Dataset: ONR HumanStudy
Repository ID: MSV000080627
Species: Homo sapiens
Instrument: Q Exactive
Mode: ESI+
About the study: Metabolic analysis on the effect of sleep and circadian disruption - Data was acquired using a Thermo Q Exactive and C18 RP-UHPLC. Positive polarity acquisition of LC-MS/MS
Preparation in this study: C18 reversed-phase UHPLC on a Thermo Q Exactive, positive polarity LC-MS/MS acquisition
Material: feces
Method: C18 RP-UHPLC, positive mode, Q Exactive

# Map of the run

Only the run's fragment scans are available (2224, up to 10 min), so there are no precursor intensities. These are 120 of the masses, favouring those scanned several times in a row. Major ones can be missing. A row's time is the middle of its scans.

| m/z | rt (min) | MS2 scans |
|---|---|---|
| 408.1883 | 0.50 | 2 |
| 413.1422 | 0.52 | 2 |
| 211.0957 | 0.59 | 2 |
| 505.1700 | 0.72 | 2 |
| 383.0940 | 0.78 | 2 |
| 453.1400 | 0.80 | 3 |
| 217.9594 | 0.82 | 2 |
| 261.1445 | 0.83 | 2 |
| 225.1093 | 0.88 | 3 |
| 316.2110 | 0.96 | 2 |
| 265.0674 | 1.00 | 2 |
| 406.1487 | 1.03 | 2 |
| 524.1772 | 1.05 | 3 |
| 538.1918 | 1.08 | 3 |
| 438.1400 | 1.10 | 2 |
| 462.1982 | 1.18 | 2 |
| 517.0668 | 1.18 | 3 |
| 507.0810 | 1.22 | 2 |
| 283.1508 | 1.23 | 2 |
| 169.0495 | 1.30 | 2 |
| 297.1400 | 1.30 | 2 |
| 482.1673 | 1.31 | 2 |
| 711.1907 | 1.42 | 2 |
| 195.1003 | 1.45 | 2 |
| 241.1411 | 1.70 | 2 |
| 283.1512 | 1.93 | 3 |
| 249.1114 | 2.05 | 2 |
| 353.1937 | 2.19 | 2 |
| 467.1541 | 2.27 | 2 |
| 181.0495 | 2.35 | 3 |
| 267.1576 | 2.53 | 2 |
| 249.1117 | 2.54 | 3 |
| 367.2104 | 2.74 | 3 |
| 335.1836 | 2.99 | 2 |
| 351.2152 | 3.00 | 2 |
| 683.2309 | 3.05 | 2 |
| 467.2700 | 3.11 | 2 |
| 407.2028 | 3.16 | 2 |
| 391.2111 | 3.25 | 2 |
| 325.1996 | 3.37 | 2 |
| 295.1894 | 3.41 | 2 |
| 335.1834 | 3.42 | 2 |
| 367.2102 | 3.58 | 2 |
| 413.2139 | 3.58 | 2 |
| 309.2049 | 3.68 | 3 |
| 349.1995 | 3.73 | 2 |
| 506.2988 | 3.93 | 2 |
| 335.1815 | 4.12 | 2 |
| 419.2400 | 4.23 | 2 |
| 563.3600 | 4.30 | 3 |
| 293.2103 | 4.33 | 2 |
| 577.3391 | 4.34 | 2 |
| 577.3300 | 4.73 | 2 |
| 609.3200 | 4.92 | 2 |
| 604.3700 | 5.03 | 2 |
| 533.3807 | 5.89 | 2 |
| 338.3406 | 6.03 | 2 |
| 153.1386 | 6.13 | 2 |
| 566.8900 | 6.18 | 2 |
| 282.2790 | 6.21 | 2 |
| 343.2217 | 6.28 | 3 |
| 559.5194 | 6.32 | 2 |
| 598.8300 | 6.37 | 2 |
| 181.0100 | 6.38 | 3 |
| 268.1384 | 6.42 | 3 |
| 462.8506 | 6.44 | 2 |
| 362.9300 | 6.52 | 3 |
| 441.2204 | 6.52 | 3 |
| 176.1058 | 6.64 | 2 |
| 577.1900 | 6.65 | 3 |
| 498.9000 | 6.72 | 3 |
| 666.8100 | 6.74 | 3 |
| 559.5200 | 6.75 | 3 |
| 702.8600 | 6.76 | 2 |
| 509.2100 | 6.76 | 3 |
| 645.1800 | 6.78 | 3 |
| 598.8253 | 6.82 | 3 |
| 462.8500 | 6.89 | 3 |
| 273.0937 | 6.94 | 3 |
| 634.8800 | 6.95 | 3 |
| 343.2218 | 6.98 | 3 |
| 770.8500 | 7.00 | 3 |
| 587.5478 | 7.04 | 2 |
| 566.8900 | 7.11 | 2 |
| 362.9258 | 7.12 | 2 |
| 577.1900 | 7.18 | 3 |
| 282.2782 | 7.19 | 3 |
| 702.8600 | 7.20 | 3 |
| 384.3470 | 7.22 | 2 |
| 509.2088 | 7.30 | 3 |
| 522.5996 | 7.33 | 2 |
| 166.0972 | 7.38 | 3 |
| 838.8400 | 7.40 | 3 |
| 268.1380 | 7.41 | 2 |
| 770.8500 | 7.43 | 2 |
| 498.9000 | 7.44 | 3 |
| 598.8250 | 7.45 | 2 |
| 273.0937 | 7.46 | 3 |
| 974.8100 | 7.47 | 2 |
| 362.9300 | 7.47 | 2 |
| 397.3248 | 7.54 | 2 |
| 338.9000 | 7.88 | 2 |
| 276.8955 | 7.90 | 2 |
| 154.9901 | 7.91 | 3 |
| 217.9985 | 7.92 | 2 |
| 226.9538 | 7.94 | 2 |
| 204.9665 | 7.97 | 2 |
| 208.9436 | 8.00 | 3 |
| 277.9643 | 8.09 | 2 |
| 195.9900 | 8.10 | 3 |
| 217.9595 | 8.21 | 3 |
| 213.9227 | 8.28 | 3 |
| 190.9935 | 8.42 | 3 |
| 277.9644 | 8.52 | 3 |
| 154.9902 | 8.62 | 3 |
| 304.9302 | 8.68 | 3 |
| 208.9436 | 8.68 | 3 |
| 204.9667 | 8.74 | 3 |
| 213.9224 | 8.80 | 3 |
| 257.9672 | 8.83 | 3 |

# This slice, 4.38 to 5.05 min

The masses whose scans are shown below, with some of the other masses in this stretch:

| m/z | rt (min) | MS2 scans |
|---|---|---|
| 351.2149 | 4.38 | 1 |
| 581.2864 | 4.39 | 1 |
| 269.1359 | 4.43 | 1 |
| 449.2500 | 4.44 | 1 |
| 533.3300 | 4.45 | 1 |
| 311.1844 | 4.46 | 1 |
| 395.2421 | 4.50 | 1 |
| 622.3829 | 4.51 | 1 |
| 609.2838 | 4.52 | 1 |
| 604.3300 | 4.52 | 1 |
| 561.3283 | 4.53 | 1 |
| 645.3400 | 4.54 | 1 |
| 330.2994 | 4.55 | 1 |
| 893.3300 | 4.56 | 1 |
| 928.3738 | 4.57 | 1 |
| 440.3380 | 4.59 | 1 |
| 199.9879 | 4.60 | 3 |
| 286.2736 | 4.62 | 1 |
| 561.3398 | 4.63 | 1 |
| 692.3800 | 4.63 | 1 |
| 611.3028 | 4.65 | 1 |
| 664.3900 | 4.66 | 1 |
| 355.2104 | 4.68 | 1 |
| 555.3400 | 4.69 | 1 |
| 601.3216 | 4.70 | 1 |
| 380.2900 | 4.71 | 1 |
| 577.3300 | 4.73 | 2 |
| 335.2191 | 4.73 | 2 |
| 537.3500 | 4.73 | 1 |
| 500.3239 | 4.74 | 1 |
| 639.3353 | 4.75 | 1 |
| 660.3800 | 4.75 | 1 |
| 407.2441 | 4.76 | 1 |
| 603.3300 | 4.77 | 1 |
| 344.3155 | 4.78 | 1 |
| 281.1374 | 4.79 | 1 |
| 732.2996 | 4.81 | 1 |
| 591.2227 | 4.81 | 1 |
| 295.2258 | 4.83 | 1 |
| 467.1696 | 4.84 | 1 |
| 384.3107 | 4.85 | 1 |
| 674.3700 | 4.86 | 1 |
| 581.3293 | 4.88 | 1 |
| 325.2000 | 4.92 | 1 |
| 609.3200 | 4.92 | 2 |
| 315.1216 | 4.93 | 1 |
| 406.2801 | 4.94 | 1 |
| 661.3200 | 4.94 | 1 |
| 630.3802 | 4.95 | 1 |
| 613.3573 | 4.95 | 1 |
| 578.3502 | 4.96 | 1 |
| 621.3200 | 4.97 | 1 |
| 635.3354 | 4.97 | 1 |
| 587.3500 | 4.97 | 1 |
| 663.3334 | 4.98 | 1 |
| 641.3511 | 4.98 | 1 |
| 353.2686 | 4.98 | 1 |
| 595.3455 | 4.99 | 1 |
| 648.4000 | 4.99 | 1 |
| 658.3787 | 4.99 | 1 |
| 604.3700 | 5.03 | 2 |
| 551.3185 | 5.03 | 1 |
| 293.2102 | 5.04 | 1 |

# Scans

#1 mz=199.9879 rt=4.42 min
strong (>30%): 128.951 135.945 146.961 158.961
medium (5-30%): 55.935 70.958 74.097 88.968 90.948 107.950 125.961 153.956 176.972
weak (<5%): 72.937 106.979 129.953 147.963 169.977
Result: Likely inorganic or metal-containing ion. Estimated probability 0.80.

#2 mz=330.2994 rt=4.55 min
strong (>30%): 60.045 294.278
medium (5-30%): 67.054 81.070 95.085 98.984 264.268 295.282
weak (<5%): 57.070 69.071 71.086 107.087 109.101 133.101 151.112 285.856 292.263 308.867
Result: C19H40NO3+; most likely C19H39NO3 as [M+H]+. No structure assigned. Estimated probability 0.93.
Peak assignments: 60.045: C2H6NO+ | 67.054: C5H7+ | 81.070: C6H9+ | 95.085: C7H11+ | 109.101: C8H13+ | 133.101: C10H13+ | 264.268: C18H34N+ | 294.278: C19H36NO+ (loss of 2 H2O)
Chance of each structure for C19H39NO3 [M+H]+: 0.06 Penaresidin A, CCC(C)C(O)CCCCCCCCCCC1NC(CO)C1O | 0.04 CCC(C)CC(O)CCCCCCCCCC1NC(CO)C1O | 0.90 not listed

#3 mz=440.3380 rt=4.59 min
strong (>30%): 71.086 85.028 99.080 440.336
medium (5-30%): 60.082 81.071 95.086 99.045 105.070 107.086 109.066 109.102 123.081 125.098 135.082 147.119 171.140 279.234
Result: [M+H]+ of CAR 18:2;O, C25H45NO5 (rule-based lipid annotation).
Peak assignments: 60.082: C3H10N+ | 71.086: C5H11+ | 81.071: C6H9+ | 85.028: C4H5O2+ | 95.086: C7H11+ | 99.045: C5H7O2+ | 99.080: C6H11O+ | 105.070: C8H9+ | 107.086: C8H11+ | 109.066: C7H9O+ | 109.102: C8H13+ | 123.081: C8H11O+ | 279.234: C18H31O2+ (loss of C7H15NO3) | 440.336: precursor

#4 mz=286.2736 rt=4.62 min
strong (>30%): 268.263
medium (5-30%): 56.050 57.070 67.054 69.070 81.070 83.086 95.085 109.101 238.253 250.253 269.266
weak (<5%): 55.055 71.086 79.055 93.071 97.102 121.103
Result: C17H36NO2+; most likely C17H35NO2 as [M+H]+. No structure assigned. Estimated probability 0.95. Class: Organooxygen compounds.
Peak assignments: 56.050: C3H6N+ | 57.070: C4H9+ | 67.054: C5H7+ | 69.070: C5H9+ | 71.086: C5H11+ | 79.055: C6H7+ | 81.070: C6H9+ | 83.086: C6H11+ | 93.071: C7H9+ | 95.085: C7H11+ | 97.102: C7H13+ (loss of C10H23NO2) | 109.101: C8H13+ | 238.253: C16H32N+ (loss of CH4O2) | 250.253: C17H32N+ (loss of 2 H2O) | 268.263: C17H34NO+ (loss of H2O)

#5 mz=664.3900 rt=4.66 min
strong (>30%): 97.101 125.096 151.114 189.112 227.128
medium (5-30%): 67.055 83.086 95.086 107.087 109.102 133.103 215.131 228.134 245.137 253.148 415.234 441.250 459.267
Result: Composition C32H58NO13+; not identified further. Estimated probability 0.99.
Peak assignments: 67.055: C5H7+ | 83.086: C6H11+ | 95.086: C7H11+ | 97.101: C7H13+ | 107.087: C8H11+ | 109.102: C8H13+ | 125.096: C8H13O+ | 189.112: C9H17O4+ | 215.131: C14H17NO+• | 227.128: C12H19O4+ | 245.137: C12H21O5+ | 253.148: C17H19NO+• | 415.234: C21H35O8+ | 441.250: C23H37O8+

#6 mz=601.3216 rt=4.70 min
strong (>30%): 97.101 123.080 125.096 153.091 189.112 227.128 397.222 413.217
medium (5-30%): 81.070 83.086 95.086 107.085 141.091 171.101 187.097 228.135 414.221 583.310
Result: C30H49O12+; most likely C30H48O12 as [M+H]+. No structure assigned. Estimated probability 0.93.
Peak assignments: 81.070: C6H9+ | 83.086: C6H11+ | 95.086: C7H11+ | 97.101: C7H13+ | 107.085: C8H11+ | 123.080: C8H11O+ | 125.096: C8H13O+ | 141.091: C8H13O2+ | 153.091: C9H13O2+ | 171.101: C9H15O3+ | 187.097: C9H15O4+ | 189.112: C9H17O4+ | 227.128: C12H19O4+ | 397.222: C21H33O7+ | 413.217: C21H33O8+ (loss of C9H16O4) | 583.310: C30H47O11+ (loss of H2O)

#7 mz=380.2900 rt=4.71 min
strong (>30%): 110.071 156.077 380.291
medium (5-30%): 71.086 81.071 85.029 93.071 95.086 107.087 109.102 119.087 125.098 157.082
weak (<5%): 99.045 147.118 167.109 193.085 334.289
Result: C21H37N3O3, [M+H]+, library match (level 2). SMILES CCCCCCCCCCCCCCC(=O)NC(Cc1c[nH]cn1)C(=O)O Branching and double-bond position are not determined by this spectrum.
Peak assignments: 81.071: C6H9+ | 93.071: C7H9+ | 95.086: C7H11+ | 99.045: C5H7O2+ | 107.087: C8H11+ | 109.102: C8H13+ | 110.071: C5H8N3+ | 119.087: C9H11+ | 156.077: C6H10N3O2+ | 380.291: precursor

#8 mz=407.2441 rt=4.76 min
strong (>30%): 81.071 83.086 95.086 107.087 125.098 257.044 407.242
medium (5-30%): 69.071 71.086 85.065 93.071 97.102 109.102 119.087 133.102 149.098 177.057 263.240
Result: By mass alone: 109.102 C8H13+, 107.087 C8H11+, 97.102 C7H13+, 95.086 C7H11+, 93.071 C7H9+, 85.065 C5H9O+, 83.086 C6H11+, 81.071 C6H9+, 71.086 C5H11+, 69.071 C5H9+. No formula scored well. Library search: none.

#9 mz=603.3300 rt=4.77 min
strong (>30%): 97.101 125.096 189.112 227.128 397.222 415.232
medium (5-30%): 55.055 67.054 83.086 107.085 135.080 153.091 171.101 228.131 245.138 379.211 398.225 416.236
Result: By mass alone: 107.085 C8H11+, 97.101 C7H13+, 83.086 C6H11+, 67.054 C5H7+, 55.055 C4H7+. No formula scored well. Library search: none.

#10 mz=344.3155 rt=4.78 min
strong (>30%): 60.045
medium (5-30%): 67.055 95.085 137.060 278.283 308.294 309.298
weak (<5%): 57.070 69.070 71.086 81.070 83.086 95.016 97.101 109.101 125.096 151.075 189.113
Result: C20H42NO3+; most likely C20H41NO3 as [M+H]+. No structure assigned. Estimated probability 0.95.
Peak assignments: 60.045: C2H6NO+ | 67.055: C5H7+ | 81.070: C6H9+ | 95.085: C7H11+ | 109.101: C8H13+ | 278.283: C19H36N+ | 308.294: C20H38NO+ (loss of 2 H2O)

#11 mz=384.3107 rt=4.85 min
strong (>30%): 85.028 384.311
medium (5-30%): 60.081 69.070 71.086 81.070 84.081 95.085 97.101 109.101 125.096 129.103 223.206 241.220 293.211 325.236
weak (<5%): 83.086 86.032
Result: acylcarnitine; CAR 15:1; C22H41NO4; [M+H]+.
Peak assignments: 60.081: C3H10N+ | 69.070: C5H9+ | 71.086: C5H11+ | 81.070: C6H9+ | 83.086: C6H11+ | 84.081: C5H10N+ | 85.028: C4H5O2+ | 95.085: C7H11+ | 97.101: C7H13+ | 109.101: C8H13+ | 125.096: C8H13O+ | 223.206: C15H27O+ (loss of C7H15NO3) | 325.236: C19H33O4+ (loss of C3H9N) | 384.311: precursor

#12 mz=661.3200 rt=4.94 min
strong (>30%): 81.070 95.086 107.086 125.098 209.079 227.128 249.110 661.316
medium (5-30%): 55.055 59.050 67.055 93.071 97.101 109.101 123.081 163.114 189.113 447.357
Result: By mass alone: 109.101 C8H13+, 107.086 C8H11+, 97.101 C7H13+, 95.086 C7H11+, 93.071 C7H9+, 81.070 C6H9+, 67.055 C5H7+, 59.050 C3H7O+, 55.055 C4H7+. No formula scored well. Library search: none.

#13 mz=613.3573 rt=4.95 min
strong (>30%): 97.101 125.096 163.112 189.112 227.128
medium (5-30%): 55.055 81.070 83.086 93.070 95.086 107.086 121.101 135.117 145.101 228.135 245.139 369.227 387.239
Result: C32H53O11+; most likely C32H52O11 as [M+H]+. No structure assigned. Estimated probability 0.92.
Peak assignments: 55.055: C4H7+ | 81.070: C6H9+ | 83.086: C6H11+ | 93.070: C7H9+ | 95.086: C7H11+ | 97.101: C7H13+ | 107.086: C8H11+ | 121.101: C9H13+ | 125.096: C8H13O+ | 135.117: C10H15+ | 145.101: C11H13+ | 163.112: C11H15O+ | 189.112: C9H17O4+ | 227.128: C12H19O4+ | 245.139: C12H21O5+ | 369.227: C20H33O6+ | 387.239: C20H35O7+

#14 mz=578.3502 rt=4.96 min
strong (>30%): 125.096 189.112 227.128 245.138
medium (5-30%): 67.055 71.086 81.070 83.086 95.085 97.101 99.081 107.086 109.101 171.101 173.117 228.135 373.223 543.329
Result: Best ion formula, uncertain: C28H52NO11+. Estimated probability 0.57.
Peak assignments: 67.055: C5H7+ | 71.086: C5H11+ | 81.070: C6H9+ | 83.086: C6H11+ | 95.085: C7H11+ | 97.101: C7H13+ | 99.081: C6H11O+ | 107.086: C8H11+ | 109.101: C8H13+ | 125.096: C8H13O+ | 171.101: C9H15O3+ | 173.117: C9H17O3+ | 189.112: C9H17O4+ | 227.128: C12H19O4+ | 245.138: C12H21O5+ | 373.223: C19H33O7+

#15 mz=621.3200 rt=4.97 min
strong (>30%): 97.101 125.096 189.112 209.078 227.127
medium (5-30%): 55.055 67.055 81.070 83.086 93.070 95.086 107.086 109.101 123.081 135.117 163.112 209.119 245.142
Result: By mass alone: 135.117 C10H15+, 109.101 C8H13+, 107.086 C8H11+, 97.101 C7H13+, 95.086 C7H11+, 93.070 C7H9+, 83.086 C6H11+, 81.070 C6H9+, 67.055 C5H7+, 55.055 C4H7+. No formula scored well. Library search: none.

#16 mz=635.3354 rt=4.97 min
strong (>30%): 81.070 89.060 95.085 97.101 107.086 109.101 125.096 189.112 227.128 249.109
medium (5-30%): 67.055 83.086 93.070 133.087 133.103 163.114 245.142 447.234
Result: Elutes with scan 13, and together they fit one molecule, C32H52O11, as [M+H]+ there and [M+Na]+ here. That would make the ion C32H52NaO11+.
Peak assignments: 67.055: C5H7+ | 81.070: C6H9+ | 83.086: C6H11+ | 89.060: C4H9O2+ | 93.070: C7H9+ | 95.085: C7H11+ | 97.101: C7H13+ | 107.086: C8H11+ | 109.101: C8H13+ | 125.096: C8H13O+ | 189.112: C9H17O4+ | 227.128: C12H19O4+ | 249.109: C12H18NaO4+ | 447.234: C23H36NaO7+ (loss of C9H16O4)

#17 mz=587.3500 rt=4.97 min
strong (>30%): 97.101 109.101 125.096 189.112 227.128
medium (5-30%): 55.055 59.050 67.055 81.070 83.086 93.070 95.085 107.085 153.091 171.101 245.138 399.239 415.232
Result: By mass alone: 109.101 C8H13+, 107.085 C8H11+, 97.101 C7H13+, 95.085 C7H11+, 93.070 C7H9+, 83.086 C6H11+, 81.070 C6H9+, 67.055 C5H7+, 59.050 C3H7O+, 55.055 C4H7+. No formula scored well. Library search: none.

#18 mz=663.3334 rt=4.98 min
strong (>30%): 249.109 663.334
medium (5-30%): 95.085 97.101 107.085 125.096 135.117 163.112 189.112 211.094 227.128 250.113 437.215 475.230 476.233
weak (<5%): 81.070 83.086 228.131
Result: By mass alone: 135.117 C10H15+, 107.085 C8H11+, 97.101 C7H13+, 95.085 C7H11+. No formula scored well. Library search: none.

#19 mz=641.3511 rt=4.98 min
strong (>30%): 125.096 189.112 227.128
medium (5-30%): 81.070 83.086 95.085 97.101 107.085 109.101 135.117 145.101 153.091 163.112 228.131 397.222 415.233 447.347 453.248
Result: Best ion formula, uncertain: C31H54NaO12+. This ion alone may not settle the call. Estimated probability 0.74.
Peak assignments: 81.070: C6H9+ | 83.086: C6H11+ | 95.085: C7H11+ | 97.101: C7H13+ | 107.085: C8H11+ | 109.101: C8H13+ | 125.096: C8H13O+ | 135.117: C10H15+ | 145.101: C11H13+ | 153.091: C9H13O2+ | 163.112: C11H15O+ | 189.112: C9H17O4+ | 227.128: C12H19O4+

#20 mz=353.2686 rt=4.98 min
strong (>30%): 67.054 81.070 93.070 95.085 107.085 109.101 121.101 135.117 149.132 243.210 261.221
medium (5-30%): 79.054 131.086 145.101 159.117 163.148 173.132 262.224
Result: A weak lead: MG 18:3, C21H36O4, [M+H]+. Estimated probability 0.57.
Peak assignments: 67.054: C5H7+ | 79.054: C6H7+ | 81.070: C6H9+ | 93.070: C7H9+ | 95.085: C7H11+ | 107.085: C8H11+ | 109.101: C8H13+ | 121.101: C9H13+ | 131.086: C10H11+ | 135.117: C10H15+ | 145.101: C11H13+ | 149.132: C11H17+ | 159.117: C12H15+ | 163.148: C12H19+ (loss of C9H18O4) | 173.132: C13H17+ | 243.210: C18H27+ | 261.221: C18H29O+ (loss of C3H8O3)

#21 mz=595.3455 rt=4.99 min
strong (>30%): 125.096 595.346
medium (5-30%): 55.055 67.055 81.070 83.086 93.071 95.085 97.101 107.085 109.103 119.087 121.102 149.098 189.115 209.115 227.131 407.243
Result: Best ion formula, uncertain: C32H51O10+. This ion alone may not settle the call. Estimated probability 0.85.
Peak assignments: 55.055: C4H7+ | 67.055: C5H7+ | 81.070: C6H9+ | 83.086: C6H11+ | 93.071: C7H9+ | 95.085: C7H11+ | 97.101: C7H13+ | 107.085: C8H11+ | 125.096: C8H13O+ | 407.243: C23H35O6+ (loss of C9H16O4) | 595.346: precursor

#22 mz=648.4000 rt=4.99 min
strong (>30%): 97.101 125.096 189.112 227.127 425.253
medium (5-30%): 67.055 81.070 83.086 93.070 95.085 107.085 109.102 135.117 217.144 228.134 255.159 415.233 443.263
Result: By mass alone: 135.117 C10H15+, 107.085 C8H11+, 97.101 C7H13+, 95.085 C7H11+, 93.070 C7H9+, 83.086 C6H11+, 81.070 C6H9+, 67.055 C5H7+. No formula scored well. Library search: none.

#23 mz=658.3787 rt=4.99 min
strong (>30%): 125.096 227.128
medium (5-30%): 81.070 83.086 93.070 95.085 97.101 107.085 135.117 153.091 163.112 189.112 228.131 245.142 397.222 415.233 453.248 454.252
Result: Best ion formula, uncertain: C33H56NO12+. This ion alone may not settle the call. Estimated probability 0.81.
Peak assignments: 81.070: C6H9+ | 83.086: C6H11+ | 93.070: C7H9+ | 95.085: C7H11+ | 97.101: C7H13+ | 107.085: C8H11+ | 125.096: C8H13O+ | 135.117: C10H15+ | 153.091: C9H13O2+ | 163.112: C11H15O+ | 189.112: C9H17O4+ | 227.128: C12H19O4+ | 397.222: C21H33O7+ | 415.233: C21H35O8+ | 453.248: C24H37O8+

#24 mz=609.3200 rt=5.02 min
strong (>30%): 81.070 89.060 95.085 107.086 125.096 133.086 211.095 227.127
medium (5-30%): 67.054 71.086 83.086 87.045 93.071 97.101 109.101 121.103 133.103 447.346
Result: Best ion formula, uncertain: C30H50NaO11+.
Peak assignments: 67.054: C5H7+ | 71.086: C5H11+ | 81.070: C6H9+ | 83.086: C6H11+ | 87.045: C4H7O2+ | 89.060: C4H9O2+ | 93.071: C7H9+ | 95.085: C7H11+ | 97.101: C7H13+ | 107.086: C8H11+ | 109.101: C8H13+ | 125.096: C8H13O+ | 133.086: C6H13O3+ | 211.095: C9H16NaO4+ | 227.127: C12H19O4+

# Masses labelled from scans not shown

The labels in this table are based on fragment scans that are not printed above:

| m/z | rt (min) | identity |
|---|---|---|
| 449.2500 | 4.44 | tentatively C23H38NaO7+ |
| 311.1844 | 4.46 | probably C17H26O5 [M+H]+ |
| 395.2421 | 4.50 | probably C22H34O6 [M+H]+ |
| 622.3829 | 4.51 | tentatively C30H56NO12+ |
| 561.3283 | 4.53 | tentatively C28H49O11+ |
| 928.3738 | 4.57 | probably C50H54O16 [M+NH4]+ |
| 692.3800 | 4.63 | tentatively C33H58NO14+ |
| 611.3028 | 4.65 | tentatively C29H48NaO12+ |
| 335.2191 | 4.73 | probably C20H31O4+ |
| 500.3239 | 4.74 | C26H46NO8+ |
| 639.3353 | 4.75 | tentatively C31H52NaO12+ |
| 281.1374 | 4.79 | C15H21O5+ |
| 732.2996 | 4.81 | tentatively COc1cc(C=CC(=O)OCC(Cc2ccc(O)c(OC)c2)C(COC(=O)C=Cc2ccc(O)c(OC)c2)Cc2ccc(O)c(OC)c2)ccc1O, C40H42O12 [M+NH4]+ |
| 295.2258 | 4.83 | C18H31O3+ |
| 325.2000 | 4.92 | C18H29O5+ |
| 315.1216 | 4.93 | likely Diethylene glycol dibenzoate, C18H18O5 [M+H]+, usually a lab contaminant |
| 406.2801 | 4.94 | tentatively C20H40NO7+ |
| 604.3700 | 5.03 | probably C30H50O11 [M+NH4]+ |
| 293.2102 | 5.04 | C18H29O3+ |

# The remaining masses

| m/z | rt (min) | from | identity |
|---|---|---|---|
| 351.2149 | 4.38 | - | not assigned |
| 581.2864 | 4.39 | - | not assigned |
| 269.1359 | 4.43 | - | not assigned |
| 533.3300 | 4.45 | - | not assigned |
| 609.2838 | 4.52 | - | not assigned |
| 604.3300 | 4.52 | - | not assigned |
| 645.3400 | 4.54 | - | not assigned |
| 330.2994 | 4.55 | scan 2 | probably C19H39NO3 [M+H]+ |
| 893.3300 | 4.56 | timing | probably [M+H-H2O]+ of the molecule that gives 928.3738 (C50H54O16) |
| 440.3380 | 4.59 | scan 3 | CAR 18:2;O, C25H45NO5 [M+H]+ |
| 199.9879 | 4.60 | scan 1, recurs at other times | probably an inorganic or metal-containing ion (perhaps background, or a peak's tail) |
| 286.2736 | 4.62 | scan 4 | probably C17H35NO2 [M+H]+ |
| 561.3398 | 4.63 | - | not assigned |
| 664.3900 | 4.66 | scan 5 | C32H58NO13+ |
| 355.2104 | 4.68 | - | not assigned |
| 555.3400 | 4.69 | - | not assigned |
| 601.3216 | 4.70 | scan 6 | probably C30H48O12 [M+H]+ |
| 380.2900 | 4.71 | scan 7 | putatively CCCCCCCCCCCCCCC(=O)NC(Cc1c[nH]cn1)C(=O)O or an isomer, C21H37N3O3 [M+H]+ |
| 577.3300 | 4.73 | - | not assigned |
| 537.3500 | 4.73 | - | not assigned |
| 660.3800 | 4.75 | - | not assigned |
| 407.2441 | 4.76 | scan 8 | not assigned |
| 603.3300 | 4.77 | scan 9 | not assigned |
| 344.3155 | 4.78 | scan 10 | probably C20H41NO3 [M+H]+ |
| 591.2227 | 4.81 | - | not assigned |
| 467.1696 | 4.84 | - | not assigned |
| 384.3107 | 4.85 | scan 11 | CAR 15:1, C22H41NO4 [M+H]+ |
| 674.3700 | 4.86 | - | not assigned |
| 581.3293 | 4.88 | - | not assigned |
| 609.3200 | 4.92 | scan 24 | tentatively C30H50NaO11+ |
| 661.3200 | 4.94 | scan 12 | not assigned |
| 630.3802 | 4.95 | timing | probably [M+NH4]+ of the molecule that gives 613.3573 (C32H52O11) |
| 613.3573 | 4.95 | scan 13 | probably C32H52O11 [M+H]+ |
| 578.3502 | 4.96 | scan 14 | tentatively C28H52NO11+ |
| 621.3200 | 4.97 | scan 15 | not assigned |
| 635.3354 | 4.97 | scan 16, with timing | probably [M+Na]+ of the molecule that gives 613.3573 (C32H52O11) |
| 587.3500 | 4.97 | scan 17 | not assigned |
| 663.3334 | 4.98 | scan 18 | not assigned |
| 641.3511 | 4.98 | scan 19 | tentatively C31H54NaO12+ |
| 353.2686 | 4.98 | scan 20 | tentatively MG 18:3, C21H36O4 [M+H]+ |
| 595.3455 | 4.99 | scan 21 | tentatively C32H51O10+ |
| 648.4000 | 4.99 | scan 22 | not assigned |
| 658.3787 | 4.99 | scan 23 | tentatively C33H56NO12+ |
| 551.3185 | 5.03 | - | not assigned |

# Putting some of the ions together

- At 4.57 min, 2 masses probably come from one molecule, C50H54O16: 928.3738 [M+NH4]+ and 893.3300 [M+H-H2O]+.
- At 4.95 min, 3 masses probably come from one molecule, C32H52O11: 613.3573 [M+H]+, 635.3354 [M+Na]+ and 630.3802 [M+NH4]+.